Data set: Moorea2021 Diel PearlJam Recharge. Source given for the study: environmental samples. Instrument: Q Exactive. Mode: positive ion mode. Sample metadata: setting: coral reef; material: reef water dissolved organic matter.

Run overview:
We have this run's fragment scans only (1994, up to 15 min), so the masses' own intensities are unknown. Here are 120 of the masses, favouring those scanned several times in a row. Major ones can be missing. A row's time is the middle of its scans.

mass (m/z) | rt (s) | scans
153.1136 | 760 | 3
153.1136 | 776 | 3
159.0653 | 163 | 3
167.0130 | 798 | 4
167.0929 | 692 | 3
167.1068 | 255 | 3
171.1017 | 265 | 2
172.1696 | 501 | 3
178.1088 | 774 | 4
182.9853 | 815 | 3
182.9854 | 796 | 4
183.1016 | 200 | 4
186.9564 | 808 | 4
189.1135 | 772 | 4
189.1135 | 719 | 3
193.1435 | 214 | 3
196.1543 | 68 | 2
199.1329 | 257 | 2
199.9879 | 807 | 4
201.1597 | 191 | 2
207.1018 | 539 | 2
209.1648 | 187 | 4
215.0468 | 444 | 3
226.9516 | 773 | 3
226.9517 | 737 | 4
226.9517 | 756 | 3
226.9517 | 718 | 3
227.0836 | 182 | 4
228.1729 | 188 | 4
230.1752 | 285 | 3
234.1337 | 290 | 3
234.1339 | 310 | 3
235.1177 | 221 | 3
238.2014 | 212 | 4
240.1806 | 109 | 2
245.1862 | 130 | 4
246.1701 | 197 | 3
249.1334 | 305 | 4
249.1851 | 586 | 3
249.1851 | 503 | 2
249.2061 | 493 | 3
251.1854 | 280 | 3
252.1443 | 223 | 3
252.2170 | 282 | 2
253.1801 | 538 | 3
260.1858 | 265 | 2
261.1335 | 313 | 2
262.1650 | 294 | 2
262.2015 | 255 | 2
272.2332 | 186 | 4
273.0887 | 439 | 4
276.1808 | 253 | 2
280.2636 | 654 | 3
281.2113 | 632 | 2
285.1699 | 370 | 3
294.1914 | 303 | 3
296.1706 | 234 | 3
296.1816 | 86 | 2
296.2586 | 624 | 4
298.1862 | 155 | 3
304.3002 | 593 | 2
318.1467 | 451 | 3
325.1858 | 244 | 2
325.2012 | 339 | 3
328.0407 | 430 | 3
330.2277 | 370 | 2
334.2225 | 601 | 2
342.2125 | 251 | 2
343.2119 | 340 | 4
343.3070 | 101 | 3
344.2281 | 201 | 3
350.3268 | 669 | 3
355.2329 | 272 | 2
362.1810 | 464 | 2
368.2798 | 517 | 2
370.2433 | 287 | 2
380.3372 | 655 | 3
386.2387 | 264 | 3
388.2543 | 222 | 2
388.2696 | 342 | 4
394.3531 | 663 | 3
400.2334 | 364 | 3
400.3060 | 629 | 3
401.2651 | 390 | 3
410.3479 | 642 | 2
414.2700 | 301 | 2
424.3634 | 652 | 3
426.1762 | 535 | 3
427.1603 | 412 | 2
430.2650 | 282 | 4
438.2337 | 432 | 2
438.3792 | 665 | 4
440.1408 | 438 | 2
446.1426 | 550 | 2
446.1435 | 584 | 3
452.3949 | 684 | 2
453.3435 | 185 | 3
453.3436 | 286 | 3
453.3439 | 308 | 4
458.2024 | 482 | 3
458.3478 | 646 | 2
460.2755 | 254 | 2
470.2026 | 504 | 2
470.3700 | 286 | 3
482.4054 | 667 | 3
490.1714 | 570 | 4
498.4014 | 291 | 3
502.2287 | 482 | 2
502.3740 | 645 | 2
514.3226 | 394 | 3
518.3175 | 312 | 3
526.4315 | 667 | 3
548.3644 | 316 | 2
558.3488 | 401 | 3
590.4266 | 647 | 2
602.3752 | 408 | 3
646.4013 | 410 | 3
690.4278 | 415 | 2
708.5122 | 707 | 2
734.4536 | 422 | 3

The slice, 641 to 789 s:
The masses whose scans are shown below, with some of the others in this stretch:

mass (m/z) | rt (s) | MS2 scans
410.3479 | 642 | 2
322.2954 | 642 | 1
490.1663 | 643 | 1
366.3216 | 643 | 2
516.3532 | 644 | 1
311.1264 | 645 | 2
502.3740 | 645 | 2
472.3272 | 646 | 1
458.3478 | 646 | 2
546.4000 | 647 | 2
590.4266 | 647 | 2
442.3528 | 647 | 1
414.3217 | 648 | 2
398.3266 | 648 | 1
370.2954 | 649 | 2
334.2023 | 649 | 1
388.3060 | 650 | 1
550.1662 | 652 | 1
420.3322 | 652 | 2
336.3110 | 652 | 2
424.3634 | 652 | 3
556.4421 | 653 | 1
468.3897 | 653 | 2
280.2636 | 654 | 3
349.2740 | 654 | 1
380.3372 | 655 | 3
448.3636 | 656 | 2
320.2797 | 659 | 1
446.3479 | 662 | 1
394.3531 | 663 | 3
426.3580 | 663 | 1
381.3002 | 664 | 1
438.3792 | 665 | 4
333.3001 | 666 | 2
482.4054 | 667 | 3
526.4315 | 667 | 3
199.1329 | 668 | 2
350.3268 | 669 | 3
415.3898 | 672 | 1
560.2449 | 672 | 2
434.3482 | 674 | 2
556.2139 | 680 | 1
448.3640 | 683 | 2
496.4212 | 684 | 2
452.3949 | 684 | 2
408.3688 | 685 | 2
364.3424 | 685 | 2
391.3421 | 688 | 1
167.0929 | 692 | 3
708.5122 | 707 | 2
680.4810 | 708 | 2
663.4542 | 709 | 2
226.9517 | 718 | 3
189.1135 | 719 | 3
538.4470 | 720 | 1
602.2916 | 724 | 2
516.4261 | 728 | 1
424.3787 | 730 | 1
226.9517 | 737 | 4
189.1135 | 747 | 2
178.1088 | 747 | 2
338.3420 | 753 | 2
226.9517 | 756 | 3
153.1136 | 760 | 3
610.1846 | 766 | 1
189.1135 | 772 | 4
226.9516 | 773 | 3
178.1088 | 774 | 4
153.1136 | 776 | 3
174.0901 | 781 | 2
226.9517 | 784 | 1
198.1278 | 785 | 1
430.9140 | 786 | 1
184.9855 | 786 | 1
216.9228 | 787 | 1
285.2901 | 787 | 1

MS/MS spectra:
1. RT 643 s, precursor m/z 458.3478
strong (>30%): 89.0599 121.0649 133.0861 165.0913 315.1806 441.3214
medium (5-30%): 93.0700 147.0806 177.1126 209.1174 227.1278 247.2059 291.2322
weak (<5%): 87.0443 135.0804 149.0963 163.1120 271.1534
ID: C25H48NO6+; most likely C25H44O6 as [M+NH4]+. No structure assigned. Likely class: Benzene and substituted derivatives.
Peak formulas, by exact mass: 93.0700: C7H9+; 121.0649: C8H9O+; 147.0806: C10H11O+; 163.1120: C11H15O+; 165.0913: C10H13O2+; 209.1174: C12H17O3+; 227.1278: C12H19O4+; 247.2059: C17H27O+; 315.1806: C16H27O6+; 441.3214: C25H45O6+
Chance of each structure for C25H44O6 [M+NH4]+: CCCCCCC(C)(C)c1ccc(OCCOCCOCCOCCOCCO)cc1 (0.28); CCCCCCCCCc1ccc(OCCOCCOCCOCCOCCO)cc1 (0.14); not listed (0.58)

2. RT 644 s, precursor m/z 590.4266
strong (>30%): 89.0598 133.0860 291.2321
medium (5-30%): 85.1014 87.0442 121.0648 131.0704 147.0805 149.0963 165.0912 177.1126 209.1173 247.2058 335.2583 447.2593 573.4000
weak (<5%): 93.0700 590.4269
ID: Tentatively CCCCCCCCCc1ccc(OCCOCCOCCOCCOCCOCCOCCOCCO)cc1 or a related isomer (C31H56O9, [M+NH4]+). Likely class: Phenol ethers.
Peak formulas, by exact mass: 85.1014: C6H13+; 87.0442: C4H7O2+; 121.0648: C8H9O+; 131.0704: C6H11O3+; 147.0805: C10H11O+; 149.0963: C10H13O+; 165.0912: C10H13O2+; 209.1173: C12H17O3+; 247.2058: C17H27O+; 291.2321: C19H31O2+; 447.2593: C22H39O9+; 573.4000: C31H57O9+; 590.4269: C31H60NO9+ (precursor)
Chance of each structure for C31H56O9 [M+NH4]+: CCCCCCCCCc1ccc(OCCOCCOCCOCCOCCOCCOCCOCCO)cc1 (0.30); CCCCCCC(C)(C)c1ccc(OCCOCCOCCOCCOCCOCCOCCOCCO)cc1 (0.20); not listed (0.50)

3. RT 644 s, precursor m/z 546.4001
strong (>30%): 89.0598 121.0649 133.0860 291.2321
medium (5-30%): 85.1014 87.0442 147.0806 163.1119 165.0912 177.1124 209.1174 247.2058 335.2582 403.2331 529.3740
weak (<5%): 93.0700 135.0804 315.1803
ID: Tentatively CCCCCCCCCc1ccc(OCCOCCOCCOCCOCCOCCOCCO)cc1 or a related isomer (C29H52O8, [M+NH4]+).
Peak formulas, by exact mass: 85.1014: C6H13+; 87.0442: C4H7O2+; 93.0700: C7H9+; 121.0649: C8H9O+; 135.0804: C9H11O+; 147.0806: C10H11O+; 163.1119: C11H15O+; 165.0912: C10H13O2+; 209.1174: C12H17O3+; 247.2058: C17H27O+; 291.2321: C19H31O2+; 403.2331: C20H35O8+; 529.3740: C29H53O8+
Chance of each structure for C29H52O8 [M+NH4]+: CCCCCCCCCc1ccc(OCCOCCOCCOCCOCCOCCOCCO)cc1 (0.22); CCCCCCC(C)(C)c1ccc(OCCOCCOCCOCCOCCOCCOCCO)cc1 (0.18); not listed (0.60)

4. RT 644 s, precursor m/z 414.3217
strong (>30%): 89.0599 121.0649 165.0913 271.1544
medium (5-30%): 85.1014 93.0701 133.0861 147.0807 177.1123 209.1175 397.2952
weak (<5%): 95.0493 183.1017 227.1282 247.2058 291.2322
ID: C23H44NO5+; most likely C23H40O5 as [M+NH4]+. No structure assigned.
Peak formulas, by exact mass: 85.1014: C6H13+; 93.0701: C7H9+; 121.0649: C8H9O+; 147.0807: C10H11O+; 165.0913: C10H13O2+; 183.1017: C10H15O3+; 209.1175: C12H17O3+; 271.1544: C14H23O5+; 397.2952: C23H41O5+

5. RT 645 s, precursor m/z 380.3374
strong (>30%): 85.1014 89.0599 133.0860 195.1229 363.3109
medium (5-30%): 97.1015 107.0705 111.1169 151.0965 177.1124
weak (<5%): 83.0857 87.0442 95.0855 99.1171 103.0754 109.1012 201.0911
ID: [M+NH4]+ of C20H42O5; probably 3,6,9,12-Tetraoxatetracosan-1-ol, CCCCCCCCCCCCOCCOCCOCCOCCO or a near isomer. Likely class: Organooxygen compounds.
Peak formulas, by exact mass: 83.0857: C6H11+; 85.1014: C6H13+; 97.1015: C7H13+; 107.0705: C4H11O3+; 111.1169: C8H15+; 151.0965: C6H15O4+; 195.1229: C8H19O5+; 363.3109: C20H43O5+

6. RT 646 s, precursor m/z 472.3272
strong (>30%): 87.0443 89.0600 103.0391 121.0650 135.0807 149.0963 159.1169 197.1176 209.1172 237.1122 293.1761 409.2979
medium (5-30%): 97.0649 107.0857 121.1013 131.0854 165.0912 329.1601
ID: Best ion formula, uncertain: C25H46NO7+.
Peak formulas, by exact mass: 87.0443: C4H7O2+; 97.0649: C6H9O+; 103.0391: C4H7O3+; 107.0857: C8H11+; 121.0650: C8H9O+; 121.1013: C9H13+; 131.0854: C10H11+; 135.0807: C9H11O+; 149.0963: C10H13O+; 159.1169: C12H15+; 165.0912: C10H13O2+; 197.1176: C11H17O3+; 209.1172: C12H17O3+; 237.1122: C13H17O4+; 329.1601: C16H25O7+
Chance of each structure for C25H42O7 [M+NH4]+: GEX1Q1, COC(C(C)O)C(C)C1OC1(C)CC(C)C=CC=C(C)C1OC(CC(=O)O)CC(O)C1C (0.13); GEX1Q2, COC(C(C)O)C(C)C1OC1(C)CC(C)(O)C=CC=C(C)C1OC(CC(=O)O)CCC1C (0.04); not listed (0.83)

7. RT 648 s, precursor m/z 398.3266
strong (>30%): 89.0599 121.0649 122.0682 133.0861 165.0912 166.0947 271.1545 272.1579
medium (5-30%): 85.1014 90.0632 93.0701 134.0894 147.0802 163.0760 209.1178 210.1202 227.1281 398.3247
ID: Best ion formula, uncertain: C23H44NO4+. This scan alone may not settle the call.
Peak formulas, by exact mass: 85.1014: C6H13+; 93.0701: C7H9+; 121.0649: C8H9O+; 147.0802: C10H11O+; 163.0760: C10H11O2+; 165.0912: C10H13O2+; 209.1178: C12H17O3+; 227.1281: C12H19O4+; 398.3247: C23H44NO4+ (precursor)

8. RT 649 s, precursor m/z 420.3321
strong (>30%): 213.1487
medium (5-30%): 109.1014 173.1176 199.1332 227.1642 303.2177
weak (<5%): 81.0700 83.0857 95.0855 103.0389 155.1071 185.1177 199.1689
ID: C22H46NO6+; most likely C22H42O6 as [M+NH4]+. No structure assigned. Likely class: Fatty Acyls.
Peak formulas, by exact mass: 109.1014: C8H13+; 173.1176: C9H17O3+; 199.1332: C11H19O3+; 213.1487: C12H21O3+; 227.1642: C13H23O3+; 303.2177: C16H31O5+

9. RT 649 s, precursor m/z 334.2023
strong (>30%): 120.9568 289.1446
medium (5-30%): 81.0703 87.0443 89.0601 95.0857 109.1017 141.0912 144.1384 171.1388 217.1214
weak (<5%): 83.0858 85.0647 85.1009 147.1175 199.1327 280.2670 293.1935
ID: Precursor loses C2H7N to 289.1446. Small ions: 144.1384 C8H18NO+, 141.0912 C8H13O2+, 109.1017 C8H13+, 95.0857 C7H11+, 89.0601 C4H9O2+, 87.0443 C4H7O2+, 81.0703 C6H9+.

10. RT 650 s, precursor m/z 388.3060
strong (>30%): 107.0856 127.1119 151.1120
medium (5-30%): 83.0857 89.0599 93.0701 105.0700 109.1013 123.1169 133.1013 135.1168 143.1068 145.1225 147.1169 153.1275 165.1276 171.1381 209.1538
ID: Best ion formula, uncertain: C21H42NO5+.
Peak formulas, by exact mass: 83.0857: C6H11+; 93.0701: C7H9+; 105.0700: C8H9+; 107.0856: C8H11+; 109.1013: C8H13+; 123.1169: C9H15+; 127.1119: C8H15O+; 133.1013: C10H13+; 135.1168: C10H15+; 143.1068: C8H15O2+; 145.1225: C8H17O2+; 147.1169: C11H15+; 151.1120: C10H15O+; 153.1275: C10H17O+; 165.1276: C11H17O+; 171.1381: C10H19O2+; 209.1538: C13H21O2+

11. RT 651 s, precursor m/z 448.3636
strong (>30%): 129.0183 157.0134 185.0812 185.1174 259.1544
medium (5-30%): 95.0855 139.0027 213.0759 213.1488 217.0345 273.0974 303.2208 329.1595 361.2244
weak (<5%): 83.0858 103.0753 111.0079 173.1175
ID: Best ion formula, uncertain: C24H50NO6+. This ion alone may not settle the call.
Peak formulas, by exact mass: 83.0858: C6H11+; 95.0855: C7H11+; 103.0753: C5H11O2+; 111.0079: C5H3O3+; 129.0183: C5H5O4+; 173.1175: C9H17O3+; 185.0812: C9H13O4+; 185.1174: C10H17O3+; 213.1488: C12H21O3+

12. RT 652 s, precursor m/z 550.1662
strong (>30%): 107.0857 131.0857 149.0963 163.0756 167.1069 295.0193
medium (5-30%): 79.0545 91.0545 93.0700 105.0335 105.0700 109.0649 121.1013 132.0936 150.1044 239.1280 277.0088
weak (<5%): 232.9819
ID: Formula candidates: C20H34NNaO13P+, score 0.23. Small ions: 167.1069 C10H15O2+, 149.0963 C10H13O+, 131.0857 C10H11+, 121.1013 C9H13+, 109.0649 C7H9O+, 107.0857 C8H11+, 105.0700 C8H9+, 93.0700 C7H9+, 91.0545 C7H7+, 79.0545 C6H7+.

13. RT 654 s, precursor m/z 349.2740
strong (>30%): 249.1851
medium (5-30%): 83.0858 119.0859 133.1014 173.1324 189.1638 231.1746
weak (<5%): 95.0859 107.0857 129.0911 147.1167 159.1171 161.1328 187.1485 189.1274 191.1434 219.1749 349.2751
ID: Composition C22H37O3+; not identified further.
Peak formulas, by exact mass: 83.0858: C6H11+; 119.0859: C9H11+; 133.1014: C10H13+; 173.1324: C13H17+; 187.1485: C14H19+; 189.1638: C14H21+; 231.1746: C16H23O+; 249.1851: C16H25O2+; 349.2751: C22H37O3+ (precursor)

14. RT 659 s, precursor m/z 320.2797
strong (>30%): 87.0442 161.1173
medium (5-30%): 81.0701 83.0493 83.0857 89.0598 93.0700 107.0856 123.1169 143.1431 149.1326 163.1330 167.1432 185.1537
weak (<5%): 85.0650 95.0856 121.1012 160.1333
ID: Best ion formula, uncertain: C17H38NO4+.
Peak formulas, by exact mass: 81.0701: C6H9+; 83.0493: C5H7O+; 83.0857: C6H11+; 87.0442: C4H7O2+; 93.0700: C7H9+; 95.0856: C7H11+; 107.0856: C8H11+; 121.1012: C9H13+; 123.1169: C9H15+; 143.1431: C9H19O+; 149.1326: C11H17+; 161.1173: C8H17O3+; 163.1330: C8H19O3+; 167.1432: C11H19O+

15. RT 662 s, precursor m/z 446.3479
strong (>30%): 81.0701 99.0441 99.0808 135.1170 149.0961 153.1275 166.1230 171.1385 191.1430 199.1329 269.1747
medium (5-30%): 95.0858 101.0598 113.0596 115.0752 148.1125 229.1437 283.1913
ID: Composition C24H48NO6+; not identified further.
Peak formulas, by exact mass: 81.0701: C6H9+; 95.0858: C7H11+; 99.0441: C5H7O2+; 99.0808: C6H11O+; 101.0598: C5H9O2+; 113.0596: C6H9O2+; 115.0752: C6H11O2+; 135.1170: C10H15+; 149.0961: C10H13O+; 153.1275: C10H17O+; 166.1230: C10H16NO+; 171.1385: C10H19O2+; 191.1430: C13H19O+; 199.1329: C11H19O3+; 229.1437: C12H21O4+

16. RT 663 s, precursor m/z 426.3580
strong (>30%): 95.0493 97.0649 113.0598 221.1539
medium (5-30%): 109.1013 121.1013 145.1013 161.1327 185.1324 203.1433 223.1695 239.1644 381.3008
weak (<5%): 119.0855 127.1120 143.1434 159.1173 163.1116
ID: Composition C25H48NO4+; not identified further.
Peak formulas, by exact mass: 95.0493: C6H7O+; 97.0649: C6H9O+; 109.1013: C8H13+; 113.0598: C6H9O2+; 119.0855: C9H11+; 121.1013: C9H13+; 127.1120: C8H15O+; 145.1013: C11H13+; 159.1173: C12H15+; 161.1327: C12H17+; 163.1116: C11H15O+; 185.1324: C14H17+; 203.1433: C14H19O+; 221.1539: C14H21O2+; 223.1695: C14H23O2+; 239.1644: C14H23O3+; 381.3008: C23H41O4+

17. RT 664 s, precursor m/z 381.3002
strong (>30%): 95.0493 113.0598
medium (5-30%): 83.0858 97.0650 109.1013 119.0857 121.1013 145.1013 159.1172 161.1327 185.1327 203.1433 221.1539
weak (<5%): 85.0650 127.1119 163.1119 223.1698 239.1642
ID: Best ion formula, uncertain: C23H41O4+.
Peak formulas, by exact mass: 83.0858: C6H11+; 95.0493: C6H7O+; 97.0650: C6H9O+; 109.1013: C8H13+; 113.0598: C6H9O2+; 119.0857: C9H11+; 121.1013: C9H13+; 145.1013: C11H13+; 159.1172: C12H15+; 161.1327: C12H17+; 163.1119: C11H15O+; 185.1327: C14H17+; 203.1433: C14H19O+; 221.1539: C14H21O2+; 239.1642: C14H23O3+

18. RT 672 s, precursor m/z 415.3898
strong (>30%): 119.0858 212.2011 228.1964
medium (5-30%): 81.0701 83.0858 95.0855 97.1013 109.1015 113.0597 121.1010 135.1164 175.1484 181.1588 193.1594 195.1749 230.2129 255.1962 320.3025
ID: Best ion formula, uncertain: C24H51N2O3+.
Peak formulas, by exact mass: 81.0701: C6H9+; 83.0858: C6H11+; 95.0855: C7H11+; 97.1013: C7H13+; 109.1015: C8H13+; 113.0597: C6H9O2+; 119.0858: C9H11+; 121.1010: C9H13+; 135.1164: C10H15+; 175.1484: C13H19+; 181.1588: C12H21O+; 193.1594: C13H21O+; 195.1749: C13H23O+; 212.2011: C13H26NO+; 228.1964: C13H26NO2+

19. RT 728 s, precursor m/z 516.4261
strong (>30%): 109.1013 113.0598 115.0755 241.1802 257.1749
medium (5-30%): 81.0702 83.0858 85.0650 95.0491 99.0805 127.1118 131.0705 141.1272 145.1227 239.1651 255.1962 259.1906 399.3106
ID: C29H58NO6+; most likely C29H54O6 as [M+NH4]+. No structure assigned.
Peak formulas, by exact mass: 81.0702: C6H9+; 83.0858: C6H11+; 85.0650: C5H9O+; 95.0491: C6H7O+; 99.0805: C6H11O+; 109.1013: C8H13+; 113.0598: C6H9O2+; 115.0755: C6H11O2+; 127.1118: C8H15O+; 131.0705: C6H11O3+; 141.1272: C9H17O+; 145.1227: C8H17O2+; 239.1651: C14H23O3+; 241.1802: C14H25O3+; 255.1962: C15H27O3+; 257.1749: C14H25O4+; 259.1906: C14H27O4+; 399.3106: C23H43O5+

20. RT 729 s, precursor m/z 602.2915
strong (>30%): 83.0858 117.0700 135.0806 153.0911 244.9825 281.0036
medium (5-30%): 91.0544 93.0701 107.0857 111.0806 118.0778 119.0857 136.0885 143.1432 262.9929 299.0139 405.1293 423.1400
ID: Small ions: 153.0911 C9H13O2+, 143.1432 C9H19O+, 135.0806 C9H11O+, 119.0857 C9H11+, 117.0700 C9H9+, 111.0806 C7H11O+, 107.0857 C8H11+, 93.0701 C7H9+, 91.0544 C7H7+, 83.0858 C6H11+.

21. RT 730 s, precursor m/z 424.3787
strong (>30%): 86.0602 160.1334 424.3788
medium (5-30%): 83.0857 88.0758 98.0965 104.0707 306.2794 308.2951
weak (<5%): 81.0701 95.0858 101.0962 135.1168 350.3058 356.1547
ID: C26H50NO3+; most likely C26H49NO3 as [M+H]+. No structure assigned.
Peak formulas, by exact mass: 83.0857: C6H11+; 86.0602: C4H8NO+; 88.0758: C4H10NO+; 98.0965: C6H12N+; 104.0707: C4H10NO2+; 160.1334: C8H18NO2+; 306.2794: C20H36NO+; 308.2951: C20H38NO+; 350.3058: C22H40NO2+; 424.3788: C26H50NO3+ (precursor)

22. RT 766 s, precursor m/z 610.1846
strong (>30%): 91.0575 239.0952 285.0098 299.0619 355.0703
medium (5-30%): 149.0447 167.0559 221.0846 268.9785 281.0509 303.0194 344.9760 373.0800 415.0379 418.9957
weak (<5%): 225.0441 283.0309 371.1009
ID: Reads as siloxane background ion.

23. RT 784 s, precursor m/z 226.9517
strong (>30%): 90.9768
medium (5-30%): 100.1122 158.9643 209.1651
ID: Reads as salt cluster ion.

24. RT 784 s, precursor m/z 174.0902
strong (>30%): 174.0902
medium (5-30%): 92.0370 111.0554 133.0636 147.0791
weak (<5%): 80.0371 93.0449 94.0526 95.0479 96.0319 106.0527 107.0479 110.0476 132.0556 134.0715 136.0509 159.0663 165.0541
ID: Precursor loses HCN to 147.0791. Small ions: 134.0715 C7H8N3+, 132.0556 C7H6N3+.

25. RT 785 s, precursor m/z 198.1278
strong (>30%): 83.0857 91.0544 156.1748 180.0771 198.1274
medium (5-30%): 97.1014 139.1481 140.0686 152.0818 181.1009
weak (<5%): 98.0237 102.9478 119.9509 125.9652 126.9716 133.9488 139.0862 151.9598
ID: Best ion formula, uncertain: C14H16N+. This scan alone may not settle the call.

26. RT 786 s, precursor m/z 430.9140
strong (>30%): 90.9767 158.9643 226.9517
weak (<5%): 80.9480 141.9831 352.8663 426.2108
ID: Reads as salt cluster ion.

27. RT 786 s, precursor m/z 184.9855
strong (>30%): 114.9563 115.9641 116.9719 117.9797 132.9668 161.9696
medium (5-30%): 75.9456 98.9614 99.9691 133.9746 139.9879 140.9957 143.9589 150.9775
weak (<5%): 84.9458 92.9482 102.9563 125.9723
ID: Reads as inorganic or metal-containing ion.

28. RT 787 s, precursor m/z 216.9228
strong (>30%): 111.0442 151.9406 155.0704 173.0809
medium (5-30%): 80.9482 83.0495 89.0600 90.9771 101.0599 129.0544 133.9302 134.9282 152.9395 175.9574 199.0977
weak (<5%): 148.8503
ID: Reads as salt cluster ion (C2H2O4ClNa4+). This scan alone may not settle the call.

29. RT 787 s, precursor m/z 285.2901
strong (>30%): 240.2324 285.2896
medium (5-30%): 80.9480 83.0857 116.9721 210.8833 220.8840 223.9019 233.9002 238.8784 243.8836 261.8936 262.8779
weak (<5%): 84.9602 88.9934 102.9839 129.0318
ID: [M+H]+ of C17H36N2O; probably N-[3-(Dimethylamino)propyl]dodecanamide, CCCCCCCCCCCC(=O)NCCCN(C)C or a near isomer.
Peak formulas, by exact mass: 83.0857: C6H11+; 240.2324: C15H30NO+; 285.2896: C17H37N2O+ (precursor)
Chance of each structure for C17H36N2O [M+H]+: N-[3-(Dimethylamino)propyl]dodecanamide, CCCCCCCCCCCC(=O)NCCCN(C)C (0.45); N-[2-(dimethylamino)ethyl]tridecanamide, CCCCCCCCCCCCC(=O)NCCN(C)C (0.05); not listed (0.50)

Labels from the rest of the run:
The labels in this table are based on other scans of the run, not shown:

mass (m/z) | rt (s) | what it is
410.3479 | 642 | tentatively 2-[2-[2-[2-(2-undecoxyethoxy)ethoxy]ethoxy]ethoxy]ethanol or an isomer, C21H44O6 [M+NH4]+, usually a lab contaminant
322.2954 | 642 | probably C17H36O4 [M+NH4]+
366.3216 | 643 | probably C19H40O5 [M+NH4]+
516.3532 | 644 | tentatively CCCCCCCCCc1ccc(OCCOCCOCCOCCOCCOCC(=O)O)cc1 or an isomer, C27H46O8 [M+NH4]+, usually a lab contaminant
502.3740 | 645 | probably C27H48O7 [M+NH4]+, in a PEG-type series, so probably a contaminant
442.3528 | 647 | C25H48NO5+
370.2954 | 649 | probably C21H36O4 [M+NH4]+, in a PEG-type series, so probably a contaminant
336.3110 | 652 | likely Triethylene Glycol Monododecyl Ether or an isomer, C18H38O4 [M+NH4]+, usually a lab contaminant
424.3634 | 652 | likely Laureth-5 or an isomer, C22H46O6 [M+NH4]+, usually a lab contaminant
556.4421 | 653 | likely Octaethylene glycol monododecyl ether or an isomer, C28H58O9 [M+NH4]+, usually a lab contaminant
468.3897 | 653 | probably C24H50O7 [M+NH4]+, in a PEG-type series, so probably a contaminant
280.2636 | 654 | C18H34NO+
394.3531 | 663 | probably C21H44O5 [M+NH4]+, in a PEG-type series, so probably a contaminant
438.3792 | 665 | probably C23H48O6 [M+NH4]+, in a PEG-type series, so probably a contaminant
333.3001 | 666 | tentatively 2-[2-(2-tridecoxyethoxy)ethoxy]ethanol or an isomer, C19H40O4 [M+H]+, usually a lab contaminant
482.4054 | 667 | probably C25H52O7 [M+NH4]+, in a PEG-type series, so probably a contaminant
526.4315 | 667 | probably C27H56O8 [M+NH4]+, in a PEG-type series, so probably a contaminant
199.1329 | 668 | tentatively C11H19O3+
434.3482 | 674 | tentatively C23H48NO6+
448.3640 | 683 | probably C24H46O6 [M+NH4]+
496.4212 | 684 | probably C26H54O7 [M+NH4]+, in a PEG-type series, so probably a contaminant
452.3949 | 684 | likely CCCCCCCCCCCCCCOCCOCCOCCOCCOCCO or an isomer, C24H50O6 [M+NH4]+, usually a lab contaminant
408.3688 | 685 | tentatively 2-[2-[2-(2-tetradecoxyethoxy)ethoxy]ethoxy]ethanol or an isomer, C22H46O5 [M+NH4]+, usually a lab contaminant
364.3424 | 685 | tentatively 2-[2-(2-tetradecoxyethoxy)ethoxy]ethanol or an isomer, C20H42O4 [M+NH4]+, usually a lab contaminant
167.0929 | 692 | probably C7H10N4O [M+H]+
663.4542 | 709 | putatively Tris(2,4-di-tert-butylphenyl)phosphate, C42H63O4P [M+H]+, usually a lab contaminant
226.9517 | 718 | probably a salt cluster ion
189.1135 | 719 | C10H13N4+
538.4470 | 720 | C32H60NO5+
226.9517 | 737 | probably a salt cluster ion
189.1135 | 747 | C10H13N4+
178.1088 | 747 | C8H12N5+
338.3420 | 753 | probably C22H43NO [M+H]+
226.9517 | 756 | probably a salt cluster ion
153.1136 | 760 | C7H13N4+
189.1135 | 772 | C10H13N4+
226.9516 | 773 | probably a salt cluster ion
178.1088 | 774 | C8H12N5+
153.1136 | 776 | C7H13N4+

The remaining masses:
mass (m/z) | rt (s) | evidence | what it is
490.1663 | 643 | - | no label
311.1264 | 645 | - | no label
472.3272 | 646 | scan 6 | tentatively C25H46NO7+
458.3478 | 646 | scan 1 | probably C25H44O6 [M+NH4]+, in a PEG-type series, so probably a contaminant
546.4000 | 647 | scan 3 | tentatively CCCCCCCCCc1ccc(OCCOCCOCCOCCOCCOCCOCCO)cc1 or an isomer, C29H52O8 [M+NH4]+, usually a lab contaminant
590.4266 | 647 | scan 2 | tentatively CCCCCCCCCc1ccc(OCCOCCOCCOCCOCCOCCOCCOCCO)cc1 or an isomer, C31H56O9 [M+NH4]+, usually a lab contaminant
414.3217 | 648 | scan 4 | probably C23H40O5 [M+NH4]+, in a PEG-type series, so probably a contaminant
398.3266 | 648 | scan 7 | tentatively C23H44NO4+
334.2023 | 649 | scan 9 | no label
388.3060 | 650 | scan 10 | tentatively C21H42NO5+
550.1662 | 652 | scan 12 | no label
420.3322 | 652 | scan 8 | probably C22H42O6 [M+NH4]+
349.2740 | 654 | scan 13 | C22H37O3+
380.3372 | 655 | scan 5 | likely 3,6,9,12-Tetraoxatetracosan-1-ol or an isomer, C20H42O5 [M+NH4]+, usually a lab contaminant
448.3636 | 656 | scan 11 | tentatively C24H50NO6+
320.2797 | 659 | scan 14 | tentatively C17H38NO4+
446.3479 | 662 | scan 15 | C24H48NO6+
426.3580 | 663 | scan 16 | C25H48NO4+
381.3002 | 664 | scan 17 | tentatively C23H41O4+
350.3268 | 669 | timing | probably [M+NH4]+ of the molecule that gives 333.3001 (tentatively 2-[2-(2-tridecoxyethoxy)ethoxy]ethanol or an isomer), usually a lab contaminant
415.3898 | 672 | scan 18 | tentatively C24H51N2O3+
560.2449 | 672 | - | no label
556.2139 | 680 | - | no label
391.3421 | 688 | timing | probably [M+H]+ of the molecule that gives 408.3688 (C22H46O5), usually a lab contaminant
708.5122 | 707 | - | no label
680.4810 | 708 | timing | probably [M+NH4]+ of the molecule that gives 663.4542 (putatively Tris(2,4-di-tert-butylphenyl)phosphate), usually a lab contaminant
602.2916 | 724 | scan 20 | no label
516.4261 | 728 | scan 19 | probably C29H54O6 [M+NH4]+
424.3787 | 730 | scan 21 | probably C26H49NO3 [M+H]+
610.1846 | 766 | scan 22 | probably a siloxane background ion
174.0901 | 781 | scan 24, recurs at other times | no label (perhaps background, or a peak's tail)
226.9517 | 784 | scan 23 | probably a salt cluster ion
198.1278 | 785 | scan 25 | tentatively C14H16N+
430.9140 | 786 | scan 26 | probably a salt cluster ion
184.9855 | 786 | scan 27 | probably an inorganic or metal-containing ion
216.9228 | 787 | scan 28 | probably a salt cluster ion
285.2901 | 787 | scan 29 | likely N-[3-(Dimethylamino)propyl]dodecanamide or an isomer, C17H36N2O [M+H]+, usually a lab contaminant

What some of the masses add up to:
- At 666 s, 2 masses probably come from one molecule, tentatively 2-[2-(2-tridecoxyethoxy)ethoxy]ethanol or an isomer (C19H40O4), usually a lab contaminant: 333.3001 [M+H]+ and 350.3268 [M+NH4]+.
- At 685 s, 2 masses probably come from one molecule, tentatively 2-[2-[2-(2-tetradecoxyethoxy)ethoxy]ethoxy]ethanol or an isomer (C22H46O5), usually a lab contaminant: 408.3688 [M+NH4]+ and 391.3421 [M+H]+.
- At 709 s, 2 masses probably come from one molecule, putatively Tris(2,4-di-tert-butylphenyl)phosphate (C42H63O4P), usually a lab contaminant: 663.4542 [M+H]+ and 680.4810 [M+NH4]+.